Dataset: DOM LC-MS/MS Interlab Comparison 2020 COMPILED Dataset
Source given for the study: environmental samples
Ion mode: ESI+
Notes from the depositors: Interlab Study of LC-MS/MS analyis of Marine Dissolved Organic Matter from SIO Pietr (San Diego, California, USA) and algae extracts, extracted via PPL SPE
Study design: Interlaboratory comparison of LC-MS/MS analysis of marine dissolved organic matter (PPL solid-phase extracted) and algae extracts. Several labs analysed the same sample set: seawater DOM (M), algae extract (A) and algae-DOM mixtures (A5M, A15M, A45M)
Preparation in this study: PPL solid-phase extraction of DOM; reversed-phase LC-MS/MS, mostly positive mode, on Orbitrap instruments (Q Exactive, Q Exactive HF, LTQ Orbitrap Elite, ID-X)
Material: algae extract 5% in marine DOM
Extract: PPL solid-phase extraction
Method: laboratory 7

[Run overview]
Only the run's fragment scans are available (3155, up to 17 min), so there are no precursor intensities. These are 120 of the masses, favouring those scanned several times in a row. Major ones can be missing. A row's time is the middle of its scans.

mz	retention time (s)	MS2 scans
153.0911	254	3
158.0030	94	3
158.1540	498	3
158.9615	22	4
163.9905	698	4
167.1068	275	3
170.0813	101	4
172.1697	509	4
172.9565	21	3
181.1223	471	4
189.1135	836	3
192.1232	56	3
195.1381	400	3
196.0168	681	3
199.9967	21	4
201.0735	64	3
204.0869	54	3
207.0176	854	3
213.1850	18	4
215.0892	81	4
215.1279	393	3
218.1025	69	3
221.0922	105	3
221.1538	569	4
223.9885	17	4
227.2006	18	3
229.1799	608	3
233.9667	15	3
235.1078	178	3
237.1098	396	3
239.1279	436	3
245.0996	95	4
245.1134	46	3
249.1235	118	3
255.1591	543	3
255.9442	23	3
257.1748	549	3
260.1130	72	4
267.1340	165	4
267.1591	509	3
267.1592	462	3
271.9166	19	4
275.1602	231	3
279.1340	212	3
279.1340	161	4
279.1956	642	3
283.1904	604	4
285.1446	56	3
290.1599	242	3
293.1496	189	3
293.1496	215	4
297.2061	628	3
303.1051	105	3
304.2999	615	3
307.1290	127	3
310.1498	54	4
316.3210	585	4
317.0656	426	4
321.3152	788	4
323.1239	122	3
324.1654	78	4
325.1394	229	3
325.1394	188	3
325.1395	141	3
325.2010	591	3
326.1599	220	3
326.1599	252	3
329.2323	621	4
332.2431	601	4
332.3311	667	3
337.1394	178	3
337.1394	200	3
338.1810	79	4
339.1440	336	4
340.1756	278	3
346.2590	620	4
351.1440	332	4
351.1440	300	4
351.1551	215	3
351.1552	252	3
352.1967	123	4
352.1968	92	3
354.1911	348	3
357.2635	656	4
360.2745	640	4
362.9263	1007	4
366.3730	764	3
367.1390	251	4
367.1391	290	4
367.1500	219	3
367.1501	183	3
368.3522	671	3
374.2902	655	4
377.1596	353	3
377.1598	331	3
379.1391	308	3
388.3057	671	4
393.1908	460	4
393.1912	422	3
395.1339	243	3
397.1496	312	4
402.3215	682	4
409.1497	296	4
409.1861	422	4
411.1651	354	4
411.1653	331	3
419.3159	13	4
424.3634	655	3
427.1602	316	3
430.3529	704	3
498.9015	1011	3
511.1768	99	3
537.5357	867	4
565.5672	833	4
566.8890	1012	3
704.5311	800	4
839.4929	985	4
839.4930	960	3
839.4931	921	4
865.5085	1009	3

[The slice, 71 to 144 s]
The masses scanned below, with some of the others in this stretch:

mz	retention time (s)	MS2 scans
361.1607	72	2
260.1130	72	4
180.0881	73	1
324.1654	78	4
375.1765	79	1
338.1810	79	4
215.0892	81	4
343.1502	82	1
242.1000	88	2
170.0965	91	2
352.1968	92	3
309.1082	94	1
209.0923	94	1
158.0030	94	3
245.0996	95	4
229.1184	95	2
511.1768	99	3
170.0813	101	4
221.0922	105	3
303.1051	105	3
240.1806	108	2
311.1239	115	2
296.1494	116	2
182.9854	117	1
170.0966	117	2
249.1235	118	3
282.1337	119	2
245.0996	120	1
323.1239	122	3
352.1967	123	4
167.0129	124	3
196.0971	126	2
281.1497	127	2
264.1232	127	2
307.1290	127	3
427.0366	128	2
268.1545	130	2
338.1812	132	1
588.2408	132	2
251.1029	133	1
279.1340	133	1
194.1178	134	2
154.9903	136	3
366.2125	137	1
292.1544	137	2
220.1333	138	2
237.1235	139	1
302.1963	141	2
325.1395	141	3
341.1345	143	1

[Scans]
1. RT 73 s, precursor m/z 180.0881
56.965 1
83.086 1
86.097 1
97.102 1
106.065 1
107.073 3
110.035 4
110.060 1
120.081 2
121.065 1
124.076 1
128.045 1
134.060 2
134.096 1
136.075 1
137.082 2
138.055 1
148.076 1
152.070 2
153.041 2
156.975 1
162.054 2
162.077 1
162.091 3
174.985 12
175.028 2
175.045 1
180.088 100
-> Tentative composition C7H10N5O+. This spectrum alone may not be enough to confirm it.

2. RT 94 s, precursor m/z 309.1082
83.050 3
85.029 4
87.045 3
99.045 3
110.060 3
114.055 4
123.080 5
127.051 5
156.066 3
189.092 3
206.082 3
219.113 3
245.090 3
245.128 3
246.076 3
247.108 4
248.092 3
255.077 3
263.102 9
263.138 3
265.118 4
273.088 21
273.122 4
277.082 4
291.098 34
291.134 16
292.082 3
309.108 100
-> C14H17N2O6+; most likely C14H16N2O6 as [M+H]+. No structure assigned.
Peak formulas, by exact mass:
83.050: C5H7O+
85.029: C4H5O2+
87.045: C4H7O2+
99.045: C5H7O2+
110.060: C6H8NO+
114.055: C5H8NO2+
123.080: C8H11O+
127.051: C5H7N2O2+
156.066: C7H10NO3+
189.092: C12H13O2+
206.082: C11H12NO3+
219.113: C12H15N2O2+
245.090: C10H15NO6+•
246.076: C13H12NO4+
247.108: C13H15N2O3+
248.092: C13H14NO4+
255.077: C14H11N2O3+
263.102: C13H15N2O4+
265.118: C13H17N2O4+
273.088: C14H13N2O4+
277.082: C13H13N2O5+
291.098: C14H15N2O5+
292.082: C14H14NO6+
309.108: C14H17N2O6+ (precursor)

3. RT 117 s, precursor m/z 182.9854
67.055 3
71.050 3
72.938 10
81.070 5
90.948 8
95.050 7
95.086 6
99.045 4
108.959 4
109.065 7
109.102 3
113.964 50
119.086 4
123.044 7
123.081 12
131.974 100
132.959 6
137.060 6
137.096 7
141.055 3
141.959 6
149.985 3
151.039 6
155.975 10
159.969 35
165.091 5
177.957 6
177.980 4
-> Reads as iron adduct ion (FeC5H7N2O2+). A better scan would help confirm this.

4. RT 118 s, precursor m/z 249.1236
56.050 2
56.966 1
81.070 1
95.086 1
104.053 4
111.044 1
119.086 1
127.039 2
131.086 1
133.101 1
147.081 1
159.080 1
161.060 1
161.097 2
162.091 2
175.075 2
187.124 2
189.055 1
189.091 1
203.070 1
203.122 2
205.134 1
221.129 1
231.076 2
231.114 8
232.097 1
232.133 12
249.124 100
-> Tentative composition C13H17N2O3+.
Peak formulas, by exact mass:
56.050: C3H6N+
81.070: C6H9+
95.086: C7H11+
111.044: C6H7O2+
119.086: C9H11+
127.039: C6H7O3+
131.086: C10H11+
133.101: C10H13+
147.081: C10H11O+
159.080: C11H11O+
161.060: C10H9O2+
161.097: C11H13O+
162.091: C10H12NO+
175.075: C11H11O2+
187.124: C12H15N2+
189.055: C11H9O3+
189.091: C12H13O2+
203.070: C12H11O3+
205.134: C12H17N2O+
221.129: C12H17N2O2+
231.114: C13H15N2O2+
232.097: C13H14NO3+
249.124: C13H17N2O3+ (precursor)

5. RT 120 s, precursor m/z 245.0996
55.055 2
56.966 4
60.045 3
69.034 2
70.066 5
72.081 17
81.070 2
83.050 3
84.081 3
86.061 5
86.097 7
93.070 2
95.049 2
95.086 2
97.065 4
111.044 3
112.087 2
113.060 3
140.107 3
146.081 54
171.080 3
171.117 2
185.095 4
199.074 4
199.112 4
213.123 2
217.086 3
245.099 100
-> Low-mass fragments fit 86.097 C5H12N+, 86.061 C4H8NO+, 84.081 C5H10N+, 83.050 C5H7O+, 72.081 C4H10N+, 70.066 C4H8N+.

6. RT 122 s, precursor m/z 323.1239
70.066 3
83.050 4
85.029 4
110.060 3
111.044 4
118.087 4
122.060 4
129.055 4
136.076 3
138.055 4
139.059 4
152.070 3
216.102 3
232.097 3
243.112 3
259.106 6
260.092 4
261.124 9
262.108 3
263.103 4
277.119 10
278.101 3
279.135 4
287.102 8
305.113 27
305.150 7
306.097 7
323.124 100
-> Ion formula C15H19N2O6+; adduct and structure open.
Peak formulas, by exact mass:
70.066: C4H8N+
83.050: C5H7O+
85.029: C4H5O2+
110.060: C6H8NO+
111.044: C6H7O2+
118.087: C5H12NO2+
122.060: C7H8NO+
129.055: C6H9O3+
136.076: C8H10NO+
138.055: C7H8NO2+
152.070: C8H10NO2+
216.102: C13H14NO2+
232.097: C13H14NO3+
259.106: C11H17NO6+•
261.124: C14H17N2O3+
262.108: C14H16NO4+
263.103: C13H15N2O4+
277.119: C14H17N2O4+
279.135: C14H19N2O4+
306.097: C15H16NO6+
323.124: C15H19N2O6+ (precursor)

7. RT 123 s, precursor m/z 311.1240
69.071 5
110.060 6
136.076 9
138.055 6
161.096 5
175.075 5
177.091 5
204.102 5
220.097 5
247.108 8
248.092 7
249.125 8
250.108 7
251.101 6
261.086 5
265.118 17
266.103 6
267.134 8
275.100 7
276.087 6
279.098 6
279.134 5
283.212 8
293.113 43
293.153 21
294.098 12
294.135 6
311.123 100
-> C14H19N2O6+; most likely C14H18N2O6 as [M+H]+. No structure assigned.
Peak formulas, by exact mass:
69.071: C5H9+
110.060: C6H8NO+
136.076: C8H10NO+
138.055: C7H8NO2+
161.096: C11H13O+
175.075: C11H11O2+
177.091: C11H13O2+
204.102: C12H14NO2+
220.097: C12H14NO3+
247.108: C13H15N2O3+
248.092: C13H14NO4+
249.125: C13H17N2O3+
250.108: C13H16NO4+
265.118: C13H17N2O4+
266.103: C13H16NO5+
267.134: C13H19N2O4+
276.087: C14H14NO5+
279.098: C13H15N2O5+
294.098: C14H16NO6+
311.123: C14H19N2O6+ (precursor)

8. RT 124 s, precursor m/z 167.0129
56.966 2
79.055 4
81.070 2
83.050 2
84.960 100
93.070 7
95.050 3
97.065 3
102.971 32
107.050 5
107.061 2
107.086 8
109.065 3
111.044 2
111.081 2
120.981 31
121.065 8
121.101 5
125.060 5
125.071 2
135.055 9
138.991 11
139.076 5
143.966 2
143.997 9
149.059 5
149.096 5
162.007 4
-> Likely inorganic or metal-containing ion.

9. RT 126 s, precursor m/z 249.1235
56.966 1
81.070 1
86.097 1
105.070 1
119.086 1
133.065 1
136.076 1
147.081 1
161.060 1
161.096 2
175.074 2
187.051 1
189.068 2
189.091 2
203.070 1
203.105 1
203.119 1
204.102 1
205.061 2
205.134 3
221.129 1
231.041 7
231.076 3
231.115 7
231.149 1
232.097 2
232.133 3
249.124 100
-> Tentative composition C13H17N2O3+.
Peak formulas, by exact mass:
81.070: C6H9+
86.097: C5H12N+
105.070: C8H9+
119.086: C9H11+
133.065: C9H9O+
136.076: C8H10NO+
147.081: C10H11O+
161.060: C10H9O2+
161.096: C11H13O+
187.051: C10H7N2O2+
189.091: C12H13O2+
203.070: C12H11O3+
203.119: C12H15N2O+
204.102: C12H14NO2+
205.061: C10H9N2O3+
205.134: C12H17N2O+
221.129: C12H17N2O2+
232.097: C13H14NO3+
249.124: C13H17N2O3+ (precursor)

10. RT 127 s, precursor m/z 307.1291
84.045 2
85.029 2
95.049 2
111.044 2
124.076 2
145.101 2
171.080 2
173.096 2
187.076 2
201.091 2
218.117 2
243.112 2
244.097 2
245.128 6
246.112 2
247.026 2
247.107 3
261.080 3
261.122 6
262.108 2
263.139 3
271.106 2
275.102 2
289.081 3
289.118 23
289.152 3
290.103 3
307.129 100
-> Ion formula C15H19N2O5+; adduct and structure open.

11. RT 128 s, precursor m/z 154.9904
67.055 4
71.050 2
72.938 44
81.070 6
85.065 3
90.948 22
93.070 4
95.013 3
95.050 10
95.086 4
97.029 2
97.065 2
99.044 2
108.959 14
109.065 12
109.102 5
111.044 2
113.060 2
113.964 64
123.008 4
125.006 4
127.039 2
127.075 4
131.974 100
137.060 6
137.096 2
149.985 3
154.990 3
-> Likely inorganic or metal-containing ion.

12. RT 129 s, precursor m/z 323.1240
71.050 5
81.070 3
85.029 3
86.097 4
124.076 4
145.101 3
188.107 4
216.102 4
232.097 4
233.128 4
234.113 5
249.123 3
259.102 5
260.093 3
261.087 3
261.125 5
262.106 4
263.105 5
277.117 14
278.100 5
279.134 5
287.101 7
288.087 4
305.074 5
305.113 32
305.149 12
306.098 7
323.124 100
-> Ion formula C15H19N2O6+; adduct and structure open. A better scan would help confirm this.

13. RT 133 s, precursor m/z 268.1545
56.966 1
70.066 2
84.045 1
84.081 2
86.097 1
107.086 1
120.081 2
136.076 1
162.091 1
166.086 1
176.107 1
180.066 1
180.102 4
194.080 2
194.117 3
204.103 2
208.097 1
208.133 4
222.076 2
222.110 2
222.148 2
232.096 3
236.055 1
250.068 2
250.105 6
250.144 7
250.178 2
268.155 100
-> C14H22NO4+; most likely C14H21NO4 as [M+H]+. No structure assigned.
Chance of each structure for C14H21NO4 [M+H]+:
CC(C)(C)C1=CC(=O)C(N(CCO)CCO)=CC1=O, p=0.07
Aspersitin, CCC(C)C(=O)C1=C(N)C(C)(O)C(=O)C(C)=C1OC, p=0.06
something else, p=0.87
Peak formulas, by exact mass:
70.066: C4H8N+
84.045: C4H6NO+
84.081: C5H10N+
86.097: C5H12N+
107.086: C8H11+
120.081: C8H10N+
136.076: C8H10NO+
162.091: C10H12NO+
166.086: C9H12NO2+
176.107: C11H14NO+
180.066: C9H10NO3+
180.102: C10H14NO2+
194.117: C11H16NO2+
204.103: C12H14NO2+
208.097: C11H14NO3+
250.144: C14H20NO3+
268.155: C14H22NO4+ (precursor)

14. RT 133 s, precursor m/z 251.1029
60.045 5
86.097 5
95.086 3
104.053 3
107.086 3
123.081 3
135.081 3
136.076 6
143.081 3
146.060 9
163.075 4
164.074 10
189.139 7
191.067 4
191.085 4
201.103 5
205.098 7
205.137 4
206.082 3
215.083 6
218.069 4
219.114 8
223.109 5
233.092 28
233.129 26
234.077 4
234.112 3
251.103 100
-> Ion formula C12H15N2O4+; adduct and structure open.
Peak formulas, by exact mass:
60.045: C2H6NO+
95.086: C7H11+
107.086: C8H11+
123.081: C8H11O+
135.081: C9H11O+
136.076: C8H10NO+
143.081: C6H11N2O2+
146.060: C9H8NO+
163.075: C10H11O2+
205.098: C11H13N2O2+
206.082: C11H12NO3+
215.083: C12H11N2O2+
218.069: C11H10N2O3+•
223.109: C11H15N2O3+
233.092: C12H13N2O3+
234.077: C12H12NO4+
251.103: C12H15N2O4+ (precursor)

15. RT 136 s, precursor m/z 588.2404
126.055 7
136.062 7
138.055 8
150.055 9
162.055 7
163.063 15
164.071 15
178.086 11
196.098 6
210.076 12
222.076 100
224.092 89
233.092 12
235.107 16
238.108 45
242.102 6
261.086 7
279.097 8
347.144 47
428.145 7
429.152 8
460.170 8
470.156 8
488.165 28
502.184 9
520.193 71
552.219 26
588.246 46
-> Low-mass fragments fit 150.055 C8H8NO2+, 136.062 C5H6N5+.

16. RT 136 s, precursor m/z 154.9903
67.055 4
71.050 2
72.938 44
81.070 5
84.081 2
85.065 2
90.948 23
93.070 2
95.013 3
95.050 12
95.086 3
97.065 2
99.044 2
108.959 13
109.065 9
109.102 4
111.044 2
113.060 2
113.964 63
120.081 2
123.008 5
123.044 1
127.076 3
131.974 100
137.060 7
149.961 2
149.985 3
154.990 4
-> Likely inorganic or metal-containing ion.

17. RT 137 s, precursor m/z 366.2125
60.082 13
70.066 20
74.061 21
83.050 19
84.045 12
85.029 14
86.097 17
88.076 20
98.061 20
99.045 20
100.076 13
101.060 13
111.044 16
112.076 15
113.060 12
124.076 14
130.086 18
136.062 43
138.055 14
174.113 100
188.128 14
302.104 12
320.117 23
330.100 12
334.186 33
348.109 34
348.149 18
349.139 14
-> Tentative composition C16H32NO8+. A better scan would help confirm this.
Peak formulas, by exact mass:
60.082: C3H10N+
70.066: C4H8N+
74.061: C3H8NO+
83.050: C5H7O+
84.045: C4H6NO+
85.029: C4H5O2+
86.097: C5H12N+
88.076: C4H10NO+
98.061: C5H8NO+
99.045: C5H7O2+
100.076: C5H10NO+
101.060: C5H9O2+
111.044: C6H7O2+
112.076: C6H10NO+
113.060: C6H9O2+
124.076: C7H10NO+
130.086: C6H12NO2+
138.055: C7H8NO2+
174.113: C8H16NO3+
188.128: C9H18NO3+

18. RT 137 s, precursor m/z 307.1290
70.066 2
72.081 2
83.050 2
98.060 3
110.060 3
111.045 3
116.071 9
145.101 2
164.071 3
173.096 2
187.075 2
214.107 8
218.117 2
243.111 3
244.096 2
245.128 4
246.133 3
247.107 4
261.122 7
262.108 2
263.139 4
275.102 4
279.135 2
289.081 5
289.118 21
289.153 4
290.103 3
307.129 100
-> Ion formula C15H19N2O5+; adduct and structure open.

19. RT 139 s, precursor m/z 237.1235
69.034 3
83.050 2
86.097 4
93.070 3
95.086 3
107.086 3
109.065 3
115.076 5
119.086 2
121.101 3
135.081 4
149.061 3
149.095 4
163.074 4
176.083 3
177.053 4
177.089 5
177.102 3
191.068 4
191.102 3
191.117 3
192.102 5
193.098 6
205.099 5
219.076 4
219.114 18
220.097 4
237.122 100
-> Precursor loses NH3 to 220.097, H2O to 219.114, CH4O to 205.099, CH3NO to 192.102. Low-mass fragments fit 135.081 C9H11O+, 121.101 C9H13+, 119.086 C9H11+, 115.076 C6H11O2+, 109.065 C7H9O+, 107.086 C8H11+, 95.086 C7H11+, 93.070 C7H9+, 86.097 C5H12N+, 83.050 C5H7O+, 69.034 C4H5O+.

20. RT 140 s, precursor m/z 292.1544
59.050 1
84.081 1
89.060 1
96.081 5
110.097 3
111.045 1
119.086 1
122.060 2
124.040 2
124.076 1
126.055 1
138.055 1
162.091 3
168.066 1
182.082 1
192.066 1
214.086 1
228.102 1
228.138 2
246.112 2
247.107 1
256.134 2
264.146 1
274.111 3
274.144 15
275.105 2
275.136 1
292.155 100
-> C16H22NO4+; most likely C16H21NO4 as [M+H]+. No structure assigned.
Peak formulas, by exact mass:
59.050: C3H7O+
84.081: C5H10N+
96.081: C6H10N+
110.097: C7H12N+
111.045: C6H7O2+
119.086: C9H11+
122.060: C7H8NO+
124.040: C6H6NO2+
124.076: C7H10NO+
126.055: C6H8NO2+
138.055: C7H8NO2+
162.091: C10H12NO+
168.066: C8H10NO3+
182.082: C9H12NO3+
192.066: C10H10NO3+
228.102: C14H14NO2+
228.138: C15H18NO+
246.112: C14H16NO3+
256.134: C16H18NO2+
274.144: C16H20NO3+
292.155: C16H22NO4+ (precursor)

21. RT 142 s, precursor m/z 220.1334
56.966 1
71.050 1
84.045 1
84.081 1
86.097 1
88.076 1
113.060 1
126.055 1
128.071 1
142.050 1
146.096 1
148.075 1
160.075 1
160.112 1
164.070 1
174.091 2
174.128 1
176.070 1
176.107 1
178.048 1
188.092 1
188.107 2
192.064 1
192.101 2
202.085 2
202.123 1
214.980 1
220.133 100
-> Ion formula C13H18NO2+; adduct and structure open.
Peak formulas, by exact mass:
71.050: C4H7O+
84.045: C4H6NO+
84.081: C5H10N+
86.097: C5H12N+
88.076: C4H10NO+
113.060: C6H9O2+
126.055: C6H8NO2+
128.071: C6H10NO2+
146.096: C10H12N+
148.075: C9H10NO+
160.112: C11H14N+
164.070: C9H10NO2+
174.091: C11H12NO+
174.128: C12H16N+
176.070: C10H10NO2+
176.107: C11H14NO+
188.107: C12H14NO+
202.123: C13H16NO+
220.133: C13H18NO2+ (precursor)

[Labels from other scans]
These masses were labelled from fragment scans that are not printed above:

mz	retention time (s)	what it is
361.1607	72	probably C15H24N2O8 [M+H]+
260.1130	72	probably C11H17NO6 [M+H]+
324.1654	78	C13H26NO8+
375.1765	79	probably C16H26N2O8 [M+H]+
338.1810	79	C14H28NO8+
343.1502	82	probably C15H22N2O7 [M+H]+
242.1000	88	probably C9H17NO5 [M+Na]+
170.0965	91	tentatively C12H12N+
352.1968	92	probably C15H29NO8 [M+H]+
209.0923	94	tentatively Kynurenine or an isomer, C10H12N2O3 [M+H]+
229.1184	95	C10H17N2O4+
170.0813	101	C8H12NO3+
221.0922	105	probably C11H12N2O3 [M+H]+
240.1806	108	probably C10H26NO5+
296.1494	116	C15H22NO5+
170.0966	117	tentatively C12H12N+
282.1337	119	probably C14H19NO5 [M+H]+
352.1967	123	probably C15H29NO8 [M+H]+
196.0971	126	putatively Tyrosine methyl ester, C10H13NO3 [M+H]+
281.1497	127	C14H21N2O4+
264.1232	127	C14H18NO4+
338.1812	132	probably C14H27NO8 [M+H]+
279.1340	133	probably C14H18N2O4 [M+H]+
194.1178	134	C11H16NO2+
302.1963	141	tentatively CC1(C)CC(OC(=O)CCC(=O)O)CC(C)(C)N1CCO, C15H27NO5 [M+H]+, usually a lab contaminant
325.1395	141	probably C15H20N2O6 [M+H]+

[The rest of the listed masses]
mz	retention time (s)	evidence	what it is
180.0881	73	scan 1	tentatively C7H10N5O+
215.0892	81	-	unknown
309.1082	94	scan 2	probably C14H16N2O6 [M+H]+
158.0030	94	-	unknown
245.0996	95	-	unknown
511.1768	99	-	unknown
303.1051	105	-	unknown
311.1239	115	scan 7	probably C14H18N2O6 [M+H]+
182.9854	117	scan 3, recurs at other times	probably an iron adduct ion (perhaps background, or a peak's tail)
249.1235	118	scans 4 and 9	tentatively C13H17N2O3+
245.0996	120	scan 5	unknown
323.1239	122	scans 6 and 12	C15H19N2O6+
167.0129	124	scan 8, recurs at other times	probably an inorganic or metal-containing ion (perhaps background, or a peak's tail)
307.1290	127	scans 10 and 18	probably C15H19N2O5+
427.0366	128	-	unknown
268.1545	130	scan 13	probably C14H21NO4 [M+H]+
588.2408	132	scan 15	unknown
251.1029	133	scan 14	C12H15N2O4+
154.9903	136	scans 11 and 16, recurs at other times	probably an inorganic or metal-containing ion (perhaps background, or a peak's tail)
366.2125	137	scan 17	tentatively C16H32NO8+
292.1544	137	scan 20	probably C16H21NO4 [M+H]+
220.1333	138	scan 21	C13H18NO2+
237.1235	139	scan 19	unknown
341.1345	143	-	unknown